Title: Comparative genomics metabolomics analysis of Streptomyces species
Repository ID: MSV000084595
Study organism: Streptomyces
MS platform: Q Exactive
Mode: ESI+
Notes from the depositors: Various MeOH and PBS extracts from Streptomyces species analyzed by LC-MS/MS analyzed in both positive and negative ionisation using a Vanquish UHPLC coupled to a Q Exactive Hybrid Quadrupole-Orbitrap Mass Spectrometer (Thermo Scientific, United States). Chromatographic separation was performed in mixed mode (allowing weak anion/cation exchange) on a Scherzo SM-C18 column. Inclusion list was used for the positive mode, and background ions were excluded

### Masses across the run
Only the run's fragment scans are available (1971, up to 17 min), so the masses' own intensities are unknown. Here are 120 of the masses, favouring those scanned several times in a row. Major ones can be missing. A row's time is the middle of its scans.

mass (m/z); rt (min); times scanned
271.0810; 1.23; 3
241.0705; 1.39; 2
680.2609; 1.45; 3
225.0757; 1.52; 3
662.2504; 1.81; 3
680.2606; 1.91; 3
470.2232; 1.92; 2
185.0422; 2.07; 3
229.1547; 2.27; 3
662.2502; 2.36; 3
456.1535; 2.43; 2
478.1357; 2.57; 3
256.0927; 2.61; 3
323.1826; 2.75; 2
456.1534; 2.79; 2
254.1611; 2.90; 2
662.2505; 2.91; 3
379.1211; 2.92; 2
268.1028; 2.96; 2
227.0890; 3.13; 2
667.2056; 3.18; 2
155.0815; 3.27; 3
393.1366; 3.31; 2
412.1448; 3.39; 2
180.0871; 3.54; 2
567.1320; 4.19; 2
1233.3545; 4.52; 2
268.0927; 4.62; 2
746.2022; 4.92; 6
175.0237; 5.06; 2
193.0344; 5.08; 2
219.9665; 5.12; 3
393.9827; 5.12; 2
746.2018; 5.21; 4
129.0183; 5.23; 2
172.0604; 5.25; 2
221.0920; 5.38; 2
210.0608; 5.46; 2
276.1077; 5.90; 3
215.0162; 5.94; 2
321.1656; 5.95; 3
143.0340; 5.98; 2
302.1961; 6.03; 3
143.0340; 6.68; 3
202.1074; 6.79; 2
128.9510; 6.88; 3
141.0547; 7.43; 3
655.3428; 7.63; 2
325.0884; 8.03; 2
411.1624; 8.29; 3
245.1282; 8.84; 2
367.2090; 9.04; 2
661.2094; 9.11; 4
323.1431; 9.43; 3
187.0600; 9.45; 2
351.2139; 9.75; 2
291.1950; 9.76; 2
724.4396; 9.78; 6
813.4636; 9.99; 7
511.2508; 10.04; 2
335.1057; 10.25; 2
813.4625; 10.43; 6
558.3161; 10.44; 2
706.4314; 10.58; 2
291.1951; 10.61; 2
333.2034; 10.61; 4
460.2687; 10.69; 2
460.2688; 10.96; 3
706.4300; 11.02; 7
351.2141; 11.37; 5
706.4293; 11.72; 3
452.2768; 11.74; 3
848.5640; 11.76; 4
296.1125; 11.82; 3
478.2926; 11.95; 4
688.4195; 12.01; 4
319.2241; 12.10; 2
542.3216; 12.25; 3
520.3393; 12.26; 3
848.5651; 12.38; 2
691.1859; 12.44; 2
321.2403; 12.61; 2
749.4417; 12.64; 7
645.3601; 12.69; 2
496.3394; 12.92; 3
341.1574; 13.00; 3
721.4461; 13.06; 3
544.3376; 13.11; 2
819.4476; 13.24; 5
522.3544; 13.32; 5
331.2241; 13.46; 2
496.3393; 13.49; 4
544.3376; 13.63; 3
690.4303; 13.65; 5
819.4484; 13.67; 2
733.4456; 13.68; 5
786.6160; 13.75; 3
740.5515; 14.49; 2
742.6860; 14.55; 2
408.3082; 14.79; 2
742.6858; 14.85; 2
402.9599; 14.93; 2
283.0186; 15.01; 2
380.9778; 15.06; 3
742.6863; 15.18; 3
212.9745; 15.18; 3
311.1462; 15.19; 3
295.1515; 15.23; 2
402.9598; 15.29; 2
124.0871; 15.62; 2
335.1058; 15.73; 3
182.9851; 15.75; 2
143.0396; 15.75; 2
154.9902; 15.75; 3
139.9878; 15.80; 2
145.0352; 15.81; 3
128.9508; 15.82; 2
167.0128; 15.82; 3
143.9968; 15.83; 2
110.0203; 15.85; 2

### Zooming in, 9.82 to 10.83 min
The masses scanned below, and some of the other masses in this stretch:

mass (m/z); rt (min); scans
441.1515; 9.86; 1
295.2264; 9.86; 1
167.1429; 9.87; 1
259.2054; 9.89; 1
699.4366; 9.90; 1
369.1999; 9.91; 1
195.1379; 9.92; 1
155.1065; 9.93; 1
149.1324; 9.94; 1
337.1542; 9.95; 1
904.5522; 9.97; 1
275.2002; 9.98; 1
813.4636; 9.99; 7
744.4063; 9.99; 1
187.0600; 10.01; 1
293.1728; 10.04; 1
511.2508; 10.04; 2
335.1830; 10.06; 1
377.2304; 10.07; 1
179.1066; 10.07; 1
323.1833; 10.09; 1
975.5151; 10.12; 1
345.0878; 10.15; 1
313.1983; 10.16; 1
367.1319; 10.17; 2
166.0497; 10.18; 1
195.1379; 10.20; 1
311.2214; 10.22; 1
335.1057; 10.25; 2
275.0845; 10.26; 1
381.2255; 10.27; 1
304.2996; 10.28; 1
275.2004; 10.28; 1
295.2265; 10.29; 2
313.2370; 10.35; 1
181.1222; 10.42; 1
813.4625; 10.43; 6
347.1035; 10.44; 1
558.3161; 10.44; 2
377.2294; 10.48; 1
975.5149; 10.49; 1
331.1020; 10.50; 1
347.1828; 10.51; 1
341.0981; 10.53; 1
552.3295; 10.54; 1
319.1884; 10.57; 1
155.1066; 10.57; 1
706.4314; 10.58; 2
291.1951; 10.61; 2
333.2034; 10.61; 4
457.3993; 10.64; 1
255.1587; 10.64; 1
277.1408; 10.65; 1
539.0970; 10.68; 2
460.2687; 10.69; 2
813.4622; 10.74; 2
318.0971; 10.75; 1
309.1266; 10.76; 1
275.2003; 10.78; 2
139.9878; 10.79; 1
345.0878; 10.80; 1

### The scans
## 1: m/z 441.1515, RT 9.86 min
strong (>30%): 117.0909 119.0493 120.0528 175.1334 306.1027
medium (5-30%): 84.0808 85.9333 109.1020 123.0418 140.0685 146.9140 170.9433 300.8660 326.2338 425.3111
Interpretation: Small ions: 117.0909 C6H13O2+, 109.1020 C8H13+, 84.0808 C5H10N+.

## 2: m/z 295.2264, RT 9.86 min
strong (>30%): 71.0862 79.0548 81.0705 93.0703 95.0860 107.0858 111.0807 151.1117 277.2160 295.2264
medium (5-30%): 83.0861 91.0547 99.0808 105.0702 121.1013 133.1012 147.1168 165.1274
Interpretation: Ion formula C18H31O3+; adduct and structure open.
Annotated peaks: 71.0862 = C5H11+; 79.0548 = C6H7+; 81.0705 = C6H9+; 83.0861 = C6H11+; 91.0547 = C7H7+; 93.0703 = C7H9+; 95.0860 = C7H11+; 99.0808 = C6H11O+; 105.0702 = C8H9+; 107.0858 = C8H11+; 111.0807 = C7H11O+; 121.1013 = C9H13+; 133.1012 = C10H13+; 147.1168 = C11H15+; 151.1117 = C10H15O+; 165.1274 = C11H17O+; 277.2160 = C18H29O2+; 295.2264 = precursor

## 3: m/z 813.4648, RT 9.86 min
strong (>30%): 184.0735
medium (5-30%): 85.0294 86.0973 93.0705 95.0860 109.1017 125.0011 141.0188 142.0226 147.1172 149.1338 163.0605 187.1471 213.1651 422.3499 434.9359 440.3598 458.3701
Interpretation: Small ions: 163.0605 C6H11O5+, 147.1172 C11H15+, 141.0188 C6H5O4+, 109.1017 C8H13+, 95.0860 C7H11+, 93.0705 C7H9+.

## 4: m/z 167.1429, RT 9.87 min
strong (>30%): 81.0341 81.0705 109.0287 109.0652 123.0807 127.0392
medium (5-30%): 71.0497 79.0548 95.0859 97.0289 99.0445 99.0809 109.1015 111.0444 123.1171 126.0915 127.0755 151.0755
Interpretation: Ion C11H19O+, likely [M+H]+ of C11H18O; structure open.
Structure candidates for C11H18O [M+H]+, most likely first: 0.05 2-(4-methylcyclohex-3-en-1-yl)but-3-en-2-ol, C=CC(C)(O)C1CC=C(C)CC1; 0.04 3-[(1S)-4-methylcyclohex-3-en-1-yl]but-2-en-1-ol, CC1=CCC(C(C)=CCO)CC1; 0.04 Nopol, CC1(C)C2CC=C(CCO)C1C2; 0.87 other
Annotated peaks: 71.0497 = C4H7O+; 79.0548 = C6H7+; 81.0341 = C5H5O+; 81.0705 = C6H9+; 95.0859 = C7H11+; 99.0809 = C6H11O+; 109.0652 = C7H9O+; 109.1015 = C8H13+; 123.0807 = C8H11O+; 123.1171 = C9H15+

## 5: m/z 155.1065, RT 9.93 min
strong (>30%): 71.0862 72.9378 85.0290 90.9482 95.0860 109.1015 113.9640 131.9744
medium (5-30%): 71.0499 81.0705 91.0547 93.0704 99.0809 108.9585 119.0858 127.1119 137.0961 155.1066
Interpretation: Ion C9H15O2+, likely [M+H]+ of C9H14O2; structure open.
Annotated peaks: 71.0499 = C4H7O+; 71.0862 = C5H11+; 81.0705 = C6H9+; 85.0290 = C4H5O2+; 91.0547 = C7H7+; 93.0704 = C7H9+; 95.0860 = C7H11+; 99.0809 = C6H11O+; 109.1015 = C8H13+; 119.0858 = C9H11+; 127.1119 = C8H15O+; 137.0961 = C9H13O+; 155.1066 = precursor

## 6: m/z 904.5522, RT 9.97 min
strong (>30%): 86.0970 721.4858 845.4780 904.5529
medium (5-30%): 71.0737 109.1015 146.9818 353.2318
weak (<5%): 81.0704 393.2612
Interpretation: Small ions: 109.1015 C8H13+, 86.0970 C5H12N+. Possible markers: 86.0970 (leucine or isoleucine immonium).

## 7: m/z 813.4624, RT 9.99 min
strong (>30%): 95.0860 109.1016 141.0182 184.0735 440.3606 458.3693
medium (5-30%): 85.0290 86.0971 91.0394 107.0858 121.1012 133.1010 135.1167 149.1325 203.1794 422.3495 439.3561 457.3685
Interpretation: Small ions: 149.1325 C11H17+, 121.1012 C9H13+, 109.1016 C8H13+, 107.0858 C8H11+, 95.0860 C7H11+, 91.0394 C3H7O3+, 86.0971 C5H12N+, 85.0290 C4H5O2+.

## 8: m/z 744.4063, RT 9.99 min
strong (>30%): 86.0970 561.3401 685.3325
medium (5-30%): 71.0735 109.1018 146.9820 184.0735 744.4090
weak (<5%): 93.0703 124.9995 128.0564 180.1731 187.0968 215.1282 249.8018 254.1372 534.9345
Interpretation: Small ions: 109.1018 C8H13+, 86.0970 C5H12N+.

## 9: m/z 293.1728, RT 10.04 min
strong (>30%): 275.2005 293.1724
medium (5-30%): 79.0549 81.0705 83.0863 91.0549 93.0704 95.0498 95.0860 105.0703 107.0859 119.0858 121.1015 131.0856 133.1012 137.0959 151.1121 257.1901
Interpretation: Ion C15H26NaO4+, likely [M+Na]+ of C15H26O4; structure open.
Annotated peaks: 79.0549 = C6H7+; 81.0705 = C6H9+; 83.0863 = C6H11+; 91.0549 = C7H7+; 93.0704 = C7H9+; 95.0498 = C6H7O+; 95.0860 = C7H11+; 105.0703 = C8H9+; 107.0859 = C8H11+; 119.0858 = C9H11+; 121.1015 = C9H13+; 131.0856 = C10H11+; 133.1012 = C10H13+; 137.0959 = C9H13O+; 151.1121 = C10H15O+; 293.1724 = precursor

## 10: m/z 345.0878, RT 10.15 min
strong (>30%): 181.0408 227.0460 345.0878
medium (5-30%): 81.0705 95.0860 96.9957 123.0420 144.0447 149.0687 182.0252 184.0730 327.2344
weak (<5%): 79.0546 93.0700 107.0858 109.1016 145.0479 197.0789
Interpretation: Small ions: 95.0860 C7H11+, 81.0705 C6H9+. Candidate ion formulas, none certain: C15H18N2NaO4S+ 0.16.

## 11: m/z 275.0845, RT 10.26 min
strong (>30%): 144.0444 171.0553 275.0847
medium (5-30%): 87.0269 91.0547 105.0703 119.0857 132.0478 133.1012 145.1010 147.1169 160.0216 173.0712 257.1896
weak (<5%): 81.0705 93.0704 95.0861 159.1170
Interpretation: Tentative composition C14H15N2O2S+.
Annotated peaks: 81.0705 = C6H9+; 87.0269 = C4H7S+; 91.0547 = C7H7+; 93.0704 = C7H9+; 95.0861 = C7H11+; 105.0703 = C8H9+; 119.0857 = C9H11+; 132.0478 = C5H10NOS+; 133.1012 = C10H13+; 144.0444 = C9H6NO+; 145.1010 = C11H13+; 147.1169 = C11H15+; 159.1170 = C12H15+; 160.0216 = C9H6NS+; 171.0553 = C10H7N2O+; 173.0712 = C10H9N2O+; 275.0847 = precursor

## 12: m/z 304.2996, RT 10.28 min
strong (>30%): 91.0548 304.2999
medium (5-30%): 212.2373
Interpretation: Benzododecinium, CCCCCCCCCCCC[N+](C)(C)Cc1ccccc1 or a close isomer (C21H38N, [M]+). Class: Benzene and substituted derivatives.
Annotated peaks: 91.0548 = C7H7+; 212.2373 = C14H30N+; 304.2999 = precursor

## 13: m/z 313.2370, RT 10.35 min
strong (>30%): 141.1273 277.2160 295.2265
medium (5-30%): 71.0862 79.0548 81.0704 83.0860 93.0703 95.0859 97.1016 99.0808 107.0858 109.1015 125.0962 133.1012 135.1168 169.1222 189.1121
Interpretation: Ion formula C18H33O4+; adduct and structure open.
Annotated peaks: 71.0862 = C5H11+; 79.0548 = C6H7+; 81.0704 = C6H9+; 83.0860 = C6H11+; 93.0703 = C7H9+; 95.0859 = C7H11+; 97.1016 = C7H13+; 99.0808 = C6H11O+; 107.0858 = C8H11+; 109.1015 = C8H13+; 125.0962 = C8H13O+; 133.1012 = C10H13+; 135.1168 = C10H15+; 141.1273 = C9H17O+; 169.1222 = C10H17O2+; 189.1121 = C9H17O4+

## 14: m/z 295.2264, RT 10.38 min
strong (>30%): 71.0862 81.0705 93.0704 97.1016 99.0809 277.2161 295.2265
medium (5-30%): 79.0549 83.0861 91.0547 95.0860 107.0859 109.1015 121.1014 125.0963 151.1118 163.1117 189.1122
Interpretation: Ion C18H31O3+, likely [M+H]+ of C18H30O3; structure open.
Annotated peaks: 71.0862 = C5H11+; 79.0549 = C6H7+; 81.0705 = C6H9+; 83.0861 = C6H11+; 91.0547 = C7H7+; 93.0704 = C7H9+; 95.0860 = C7H11+; 97.1016 = C7H13+; 99.0809 = C6H11O+; 107.0859 = C8H11+; 109.1015 = C8H13+; 121.1014 = C9H13+; 125.0963 = C8H13O+; 151.1118 = C10H15O+; 163.1117 = C11H15O+; 277.2161 = C18H29O2+; 295.2265 = precursor

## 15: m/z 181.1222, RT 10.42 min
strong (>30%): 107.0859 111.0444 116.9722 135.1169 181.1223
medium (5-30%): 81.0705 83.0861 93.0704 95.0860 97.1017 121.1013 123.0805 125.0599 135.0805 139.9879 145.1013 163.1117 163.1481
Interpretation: Ion formula C11H17O2+; adduct and structure open. Possibly formed in the source.
Annotated peaks: 81.0705 = C6H9+; 83.0861 = C6H11+; 93.0704 = C7H9+; 95.0860 = C7H11+; 97.1017 = C7H13+; 107.0859 = C8H11+; 111.0444 = C6H7O2+; 121.1013 = C9H13+; 123.0805 = C8H11O+; 125.0599 = C7H9O2+; 135.0805 = C9H11O+; 135.1169 = C10H15+; 145.1013 = C11H13+; 163.1117 = C11H15O+; 181.1223 = precursor

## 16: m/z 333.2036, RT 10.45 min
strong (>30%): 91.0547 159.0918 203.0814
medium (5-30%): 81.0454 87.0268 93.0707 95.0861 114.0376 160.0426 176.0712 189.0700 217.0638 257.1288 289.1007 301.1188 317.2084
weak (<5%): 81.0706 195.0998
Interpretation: Ion formula C18H30NaO4+; adduct and structure open. This ion alone may not settle the call. Some main peaks are unassigned, so the spectrum may be mixed.

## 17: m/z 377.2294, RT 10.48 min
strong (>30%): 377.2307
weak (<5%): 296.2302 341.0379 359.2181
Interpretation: Tentative composition C20H34NaO5+.

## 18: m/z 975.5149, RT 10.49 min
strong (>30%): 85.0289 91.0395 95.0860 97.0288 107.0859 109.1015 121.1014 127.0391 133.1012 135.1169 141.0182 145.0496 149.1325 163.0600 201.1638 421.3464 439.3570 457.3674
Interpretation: Ion C48H79O20+, likely [M+H]+ of C48H78O20; structure open.
Annotated peaks: 85.0289 = C4H5O2+; 91.0395 = C3H7O3+; 95.0860 = C7H11+; 97.0288 = C5H5O2+; 107.0859 = C8H11+; 109.1015 = C8H13+; 121.1014 = C9H13+; 127.0391 = C6H7O3+; 133.1012 = C10H13+; 135.1169 = C10H15+; 141.0182 = C6H5O4+; 145.0496 = C6H9O4+; 149.1325 = C11H17+; 163.0600 = C6H11O5+; 201.1638 = C15H21+; 439.3570 = C30H47O2+

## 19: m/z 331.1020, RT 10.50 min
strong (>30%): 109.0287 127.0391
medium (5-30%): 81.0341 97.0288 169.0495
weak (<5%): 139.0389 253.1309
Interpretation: Ion formula C14H19O9+; adduct and structure open.
Structure candidates for C14H20O10 [M+H-H2O]+, most likely first: 0.18 CC(=O)OCC1OC(O)C(OC(C)=O)C(OC(C)=O)C1OC(C)=O; 0.82 other
Annotated peaks: 81.0341 = C5H5O+; 97.0288 = C5H5O2+; 109.0287 = C6H5O2+; 127.0391 = C6H7O3+; 139.0389 = C7H7O3+; 169.0495 = C8H9O4+

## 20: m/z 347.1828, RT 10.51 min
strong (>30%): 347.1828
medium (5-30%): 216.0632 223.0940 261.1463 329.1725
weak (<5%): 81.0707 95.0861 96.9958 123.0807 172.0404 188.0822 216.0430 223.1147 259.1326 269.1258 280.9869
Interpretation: Ion C18H28NaO5+, likely [M+Na]+ of C18H28O5; structure open.
Annotated peaks: 81.0707 = C6H9+; 95.0861 = C7H11+; 123.0807 = C8H11O+; 223.0940 = C10H16NaO4+; 261.1463 = C14H22NaO3+; 329.1725 = C18H26NaO4+; 347.1828 = precursor

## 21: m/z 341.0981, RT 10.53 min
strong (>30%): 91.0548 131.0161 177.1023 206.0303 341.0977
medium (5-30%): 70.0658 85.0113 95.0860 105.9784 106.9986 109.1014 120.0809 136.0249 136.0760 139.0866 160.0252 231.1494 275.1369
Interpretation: Small ions: 139.0866 C7H11N2O+, 136.0760 C8H10NO+, 120.0809 C8H10N+, 109.1014 C8H13+, 95.0860 C7H11+, 91.0548 C7H7+, 70.0658 C4H8N+. Possible markers: 136.0760 (tyrosine immonium), 120.0809 (phenylalanine immonium), 91.0548 (benzyl or tropylium). Candidate ion formulas, none certain: C14H17N2O8+ 0.38.

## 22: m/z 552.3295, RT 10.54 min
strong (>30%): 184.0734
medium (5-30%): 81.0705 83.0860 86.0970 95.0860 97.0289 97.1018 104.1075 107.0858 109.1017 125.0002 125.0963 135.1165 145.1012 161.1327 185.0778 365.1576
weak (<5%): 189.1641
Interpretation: Tentative composition C26H51NO9P+.
Annotated peaks: 81.0705 = C6H9+; 83.0860 = C6H11+; 86.0970 = C5H12N+; 95.0860 = C7H11+; 97.0289 = C5H5O2+; 97.1018 = C7H13+; 104.1075 = C5H14NO+; 107.0858 = C8H11+; 109.1017 = C8H13+; 125.0002 = C2H6O4P+; 125.0963 = C8H13O+; 135.1165 = C10H15+; 145.1012 = C11H13+; 161.1327 = C12H17+; 184.0734 = C5H15NO4P+; 189.1641 = C14H21+

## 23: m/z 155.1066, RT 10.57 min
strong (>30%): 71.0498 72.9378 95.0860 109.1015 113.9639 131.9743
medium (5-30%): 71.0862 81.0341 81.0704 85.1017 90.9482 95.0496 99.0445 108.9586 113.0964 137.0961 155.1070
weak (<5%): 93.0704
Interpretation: Ion C9H15O2+, likely [M+H]+ of C9H14O2; structure open.
Structure candidates for C9H14O2 [M+H]+, most likely first: 0.08 4-Oxo-2-nonenal, CCCCCC(=O)C=CC=O; 0.08 5-pentyl-3H-furan-2-one, CCCCCC1=CCC(=O)O1; 0.03 2-propan-2-ylcyclohexane-1,4-dione, CC(C)C1CC(=O)CCC1=O; 0.81 other
Annotated peaks: 71.0498 = C4H7O+; 71.0862 = C5H11+; 81.0341 = C5H5O+; 81.0704 = C6H9+; 85.1017 = C6H13+; 93.0704 = C7H9+; 95.0496 = C6H7O+; 95.0860 = C7H11+; 99.0445 = C5H7O2+; 109.1015 = C8H13+; 113.0964 = C7H13O+; 137.0961 = C9H13O+; 155.1070 = precursor

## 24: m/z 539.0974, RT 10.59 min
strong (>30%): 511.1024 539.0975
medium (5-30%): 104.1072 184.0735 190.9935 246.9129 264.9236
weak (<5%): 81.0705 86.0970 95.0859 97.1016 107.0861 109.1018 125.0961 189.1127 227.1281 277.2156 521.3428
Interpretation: Tentative composition C30H19O10+.

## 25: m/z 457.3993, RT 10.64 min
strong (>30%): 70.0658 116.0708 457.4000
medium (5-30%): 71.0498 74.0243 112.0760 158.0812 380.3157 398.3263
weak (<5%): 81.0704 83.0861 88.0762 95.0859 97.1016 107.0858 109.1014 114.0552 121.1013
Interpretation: Losses from the precursor: C3H9N to 398.3263. Small ions: 158.0812 C7H12NO3+, 116.0708 C5H10NO2+, 112.0760 C6H10NO+, 97.1016 C7H13+, 95.0859 C7H11+, 88.0762 C4H10NO+, 83.0861 C6H11+, 74.0243 C2H4NO2+, 71.0498 C4H7O+, 70.0658 C4H8N+. Possible markers: 70.0658 (proline immonium).

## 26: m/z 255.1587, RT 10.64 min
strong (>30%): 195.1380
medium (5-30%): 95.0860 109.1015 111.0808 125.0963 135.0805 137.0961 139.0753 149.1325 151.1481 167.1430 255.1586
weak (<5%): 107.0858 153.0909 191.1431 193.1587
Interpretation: Ion formula C14H23O4+; adduct and structure open.
Annotated peaks: 95.0860 = C7H11+; 107.0858 = C8H11+; 109.1015 = C8H13+; 111.0808 = C7H11O+; 125.0963 = C8H13O+; 135.0805 = C9H11O+; 137.0961 = C9H13O+; 139.0753 = C8H11O2+; 149.1325 = C11H17+; 151.1481 = C11H19+; 167.1430 = C11H19O+; 191.1431 = C13H19O+; 195.1380 = C12H19O2+; 255.1586 = precursor

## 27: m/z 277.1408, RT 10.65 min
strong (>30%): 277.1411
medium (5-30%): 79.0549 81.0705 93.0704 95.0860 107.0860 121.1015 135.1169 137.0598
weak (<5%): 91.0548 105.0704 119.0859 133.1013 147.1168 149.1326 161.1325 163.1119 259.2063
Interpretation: Ion C14H22NaO4+, likely [M+Na]+ of C14H22O4; structure open. This ion alone may not settle the call.
Annotated peaks: 79.0549 = C6H7+; 81.0705 = C6H9+; 91.0548 = C7H7+; 93.0704 = C7H9+; 95.0860 = C7H11+; 105.0704 = C8H9+; 107.0860 = C8H11+; 119.0859 = C9H11+; 121.1015 = C9H13+; 133.1013 = C10H13+; 135.1169 = C10H15+; 137.0598 = C8H9O2+; 147.1168 = C11H15+; 149.1326 = C11H17+; 161.1325 = C12H17+; 163.1119 = C11H15O+; 277.1411 = precursor

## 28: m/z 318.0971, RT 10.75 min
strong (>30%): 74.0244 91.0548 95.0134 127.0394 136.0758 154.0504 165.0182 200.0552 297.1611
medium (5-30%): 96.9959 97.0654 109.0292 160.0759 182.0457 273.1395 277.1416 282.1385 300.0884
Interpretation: Ion C16H16NO6+, likely [M+H]+ of C16H15NO6; structure open. Class: Carboxylic acids and derivatives.
Annotated peaks: 74.0244 = C2H4NO2+; 91.0548 = C7H7+; 95.0134 = C5H3O2+; 97.0654 = C6H9O+; 109.0292 = C6H5O2+; 127.0394 = C6H7O3+; 136.0758 = C8H10NO+; 154.0504 = C7H8NO3+; 160.0759 = C10H10NO+; 165.0182 = C8H5O4+; 182.0457 = C8H8NO4+; 200.0552 = C8H10NO5+; 300.0884 = C16H14NO5+

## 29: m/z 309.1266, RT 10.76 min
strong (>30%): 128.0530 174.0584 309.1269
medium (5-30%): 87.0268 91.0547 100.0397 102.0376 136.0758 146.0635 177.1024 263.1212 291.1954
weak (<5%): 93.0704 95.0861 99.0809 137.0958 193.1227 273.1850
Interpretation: [M+H]+ of C15H20N2O3S, probably benzylpenilloic acid, CC1(C)SC(CNC(=O)Cc2ccccc2)NC1C(=O)O. Class: Carboxylic acids and derivatives.
Structure candidates for C15H20N2O3S [M+H]+, most likely first: 0.76 benzylpenilloic acid, CC1(C)SC(CNC(=O)Cc2ccccc2)NC1C(=O)O; 0.24 other
Annotated peaks: 87.0268 = C4H7S+; 91.0547 = C7H7+ benzyl/tropylium; 93.0704 = C7H9+ from *Cc1ccccc1; 95.0861 = C7H11+; 100.0397 = C4H6NO2+; 102.0376 = C4H8NS+; 128.0530 = C6H10NS+; 136.0758 = C8H10NO+ from *NC(=O)Cc1ccccc1; 146.0635 = C6H12NOS+; 174.0584 = C7H12NO2S+ from *CC1NC(C(=O)O)C(C)(C)S1; 177.1024 = C10H13N2O+; 193.1227 = C12H17O2+; 263.1212 = C14H19N2OS+; 309.1269 = precursor

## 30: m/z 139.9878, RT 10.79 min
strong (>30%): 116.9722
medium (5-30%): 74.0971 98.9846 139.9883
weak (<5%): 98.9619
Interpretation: Reads as inorganic or metal-containing ion.

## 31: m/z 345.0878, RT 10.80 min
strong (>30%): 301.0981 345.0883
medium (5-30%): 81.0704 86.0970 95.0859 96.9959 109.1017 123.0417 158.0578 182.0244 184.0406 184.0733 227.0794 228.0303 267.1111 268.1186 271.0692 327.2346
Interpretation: Tentative composition C15H18N2NaO4S+.
Annotated peaks: 81.0704 = C6H9+; 86.0970 = C5H12N+; 95.0859 = C7H11+; 96.9959 = CH5O3S+; 109.1017 = C8H13+; 123.0417 = C5H8NaO2+; 158.0578 = C8H9NNaO+; 227.0794 = C11H12N2NaO2+; 228.0303 = C7H11NNaO4S+; 267.1111 = C14H16N2NaO2+; 271.0692 = C12H12N2NaO4+; 301.0981 = C14H18N2NaO2S+; 345.0883 = precursor

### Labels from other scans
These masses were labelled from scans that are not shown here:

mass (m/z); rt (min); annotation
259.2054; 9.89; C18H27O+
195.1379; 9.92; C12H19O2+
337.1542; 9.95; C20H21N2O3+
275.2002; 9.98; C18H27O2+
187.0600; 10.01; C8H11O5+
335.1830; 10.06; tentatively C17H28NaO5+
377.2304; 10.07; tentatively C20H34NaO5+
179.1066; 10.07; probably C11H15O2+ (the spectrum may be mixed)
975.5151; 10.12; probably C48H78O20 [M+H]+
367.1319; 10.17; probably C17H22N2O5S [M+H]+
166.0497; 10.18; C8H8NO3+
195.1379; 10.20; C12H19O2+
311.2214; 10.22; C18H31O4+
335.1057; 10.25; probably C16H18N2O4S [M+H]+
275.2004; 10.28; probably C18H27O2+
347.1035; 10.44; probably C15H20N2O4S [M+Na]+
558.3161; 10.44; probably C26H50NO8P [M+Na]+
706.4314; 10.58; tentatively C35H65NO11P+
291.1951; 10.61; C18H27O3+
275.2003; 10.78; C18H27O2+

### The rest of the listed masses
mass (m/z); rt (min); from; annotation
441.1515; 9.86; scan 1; no label
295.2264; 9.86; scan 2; C18H31O3+
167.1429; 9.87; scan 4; probably C11H18O [M+H]+
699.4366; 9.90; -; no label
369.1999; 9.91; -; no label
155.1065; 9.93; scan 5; probably C9H14O2 [M+H]+
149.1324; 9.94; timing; probably [M+H-H2O]+ of the molecule that gives 167.1429 (C11H18O)
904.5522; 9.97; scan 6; no label
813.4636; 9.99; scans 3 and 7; no label
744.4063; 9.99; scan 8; no label
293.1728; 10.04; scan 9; probably C15H26O4 [M+Na]+
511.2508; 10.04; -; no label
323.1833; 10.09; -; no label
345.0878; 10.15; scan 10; no label
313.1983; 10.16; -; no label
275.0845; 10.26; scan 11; tentatively C14H15N2O2S+
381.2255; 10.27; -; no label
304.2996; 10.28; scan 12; Benzododecinium or an isomer, C21H38N [M]+, usually a lab contaminant
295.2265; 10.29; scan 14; probably C18H30O3 [M+H]+
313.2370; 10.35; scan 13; C18H33O4+
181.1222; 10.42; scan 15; C11H17O2+
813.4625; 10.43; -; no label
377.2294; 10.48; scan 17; tentatively C20H34NaO5+
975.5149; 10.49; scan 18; probably C48H78O20 [M+H]+
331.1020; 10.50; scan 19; C14H19O9+
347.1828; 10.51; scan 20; probably C18H28O5 [M+Na]+
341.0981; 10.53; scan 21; no label
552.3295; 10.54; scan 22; tentatively C26H51NO9P+
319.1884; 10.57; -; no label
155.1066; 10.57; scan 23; probably C9H14O2 [M+H]+
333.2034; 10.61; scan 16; probably C18H30NaO4+ (the spectrum may be mixed)
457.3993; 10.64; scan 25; no label
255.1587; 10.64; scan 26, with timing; probably [M+H]+ of the molecule that gives 277.1408 (C14H22O4)
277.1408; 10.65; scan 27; probably C14H22O4 [M+Na]+
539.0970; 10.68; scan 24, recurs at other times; tentatively C30H19O10+ (perhaps background, or a peak's tail)
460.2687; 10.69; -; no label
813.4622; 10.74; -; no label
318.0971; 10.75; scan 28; probably C16H15NO6 [M+H]+
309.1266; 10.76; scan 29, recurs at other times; likely benzylpenilloic acid, C15H20N2O3S [M+H]+ (perhaps background, or a peak's tail)
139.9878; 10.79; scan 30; probably an inorganic or metal-containing ion
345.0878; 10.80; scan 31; tentatively C15H18N2NaO4S+

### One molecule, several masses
- At 9.87 min, 2 masses probably come from one molecule, C11H18O: 167.1429 [M+H]+ and 149.1324 [M+H-H2O]+.
- At 10.65 min, 2 masses probably come from one molecule, C14H22O4: 277.1408 [M+Na]+ and 255.1587 [M+H]+.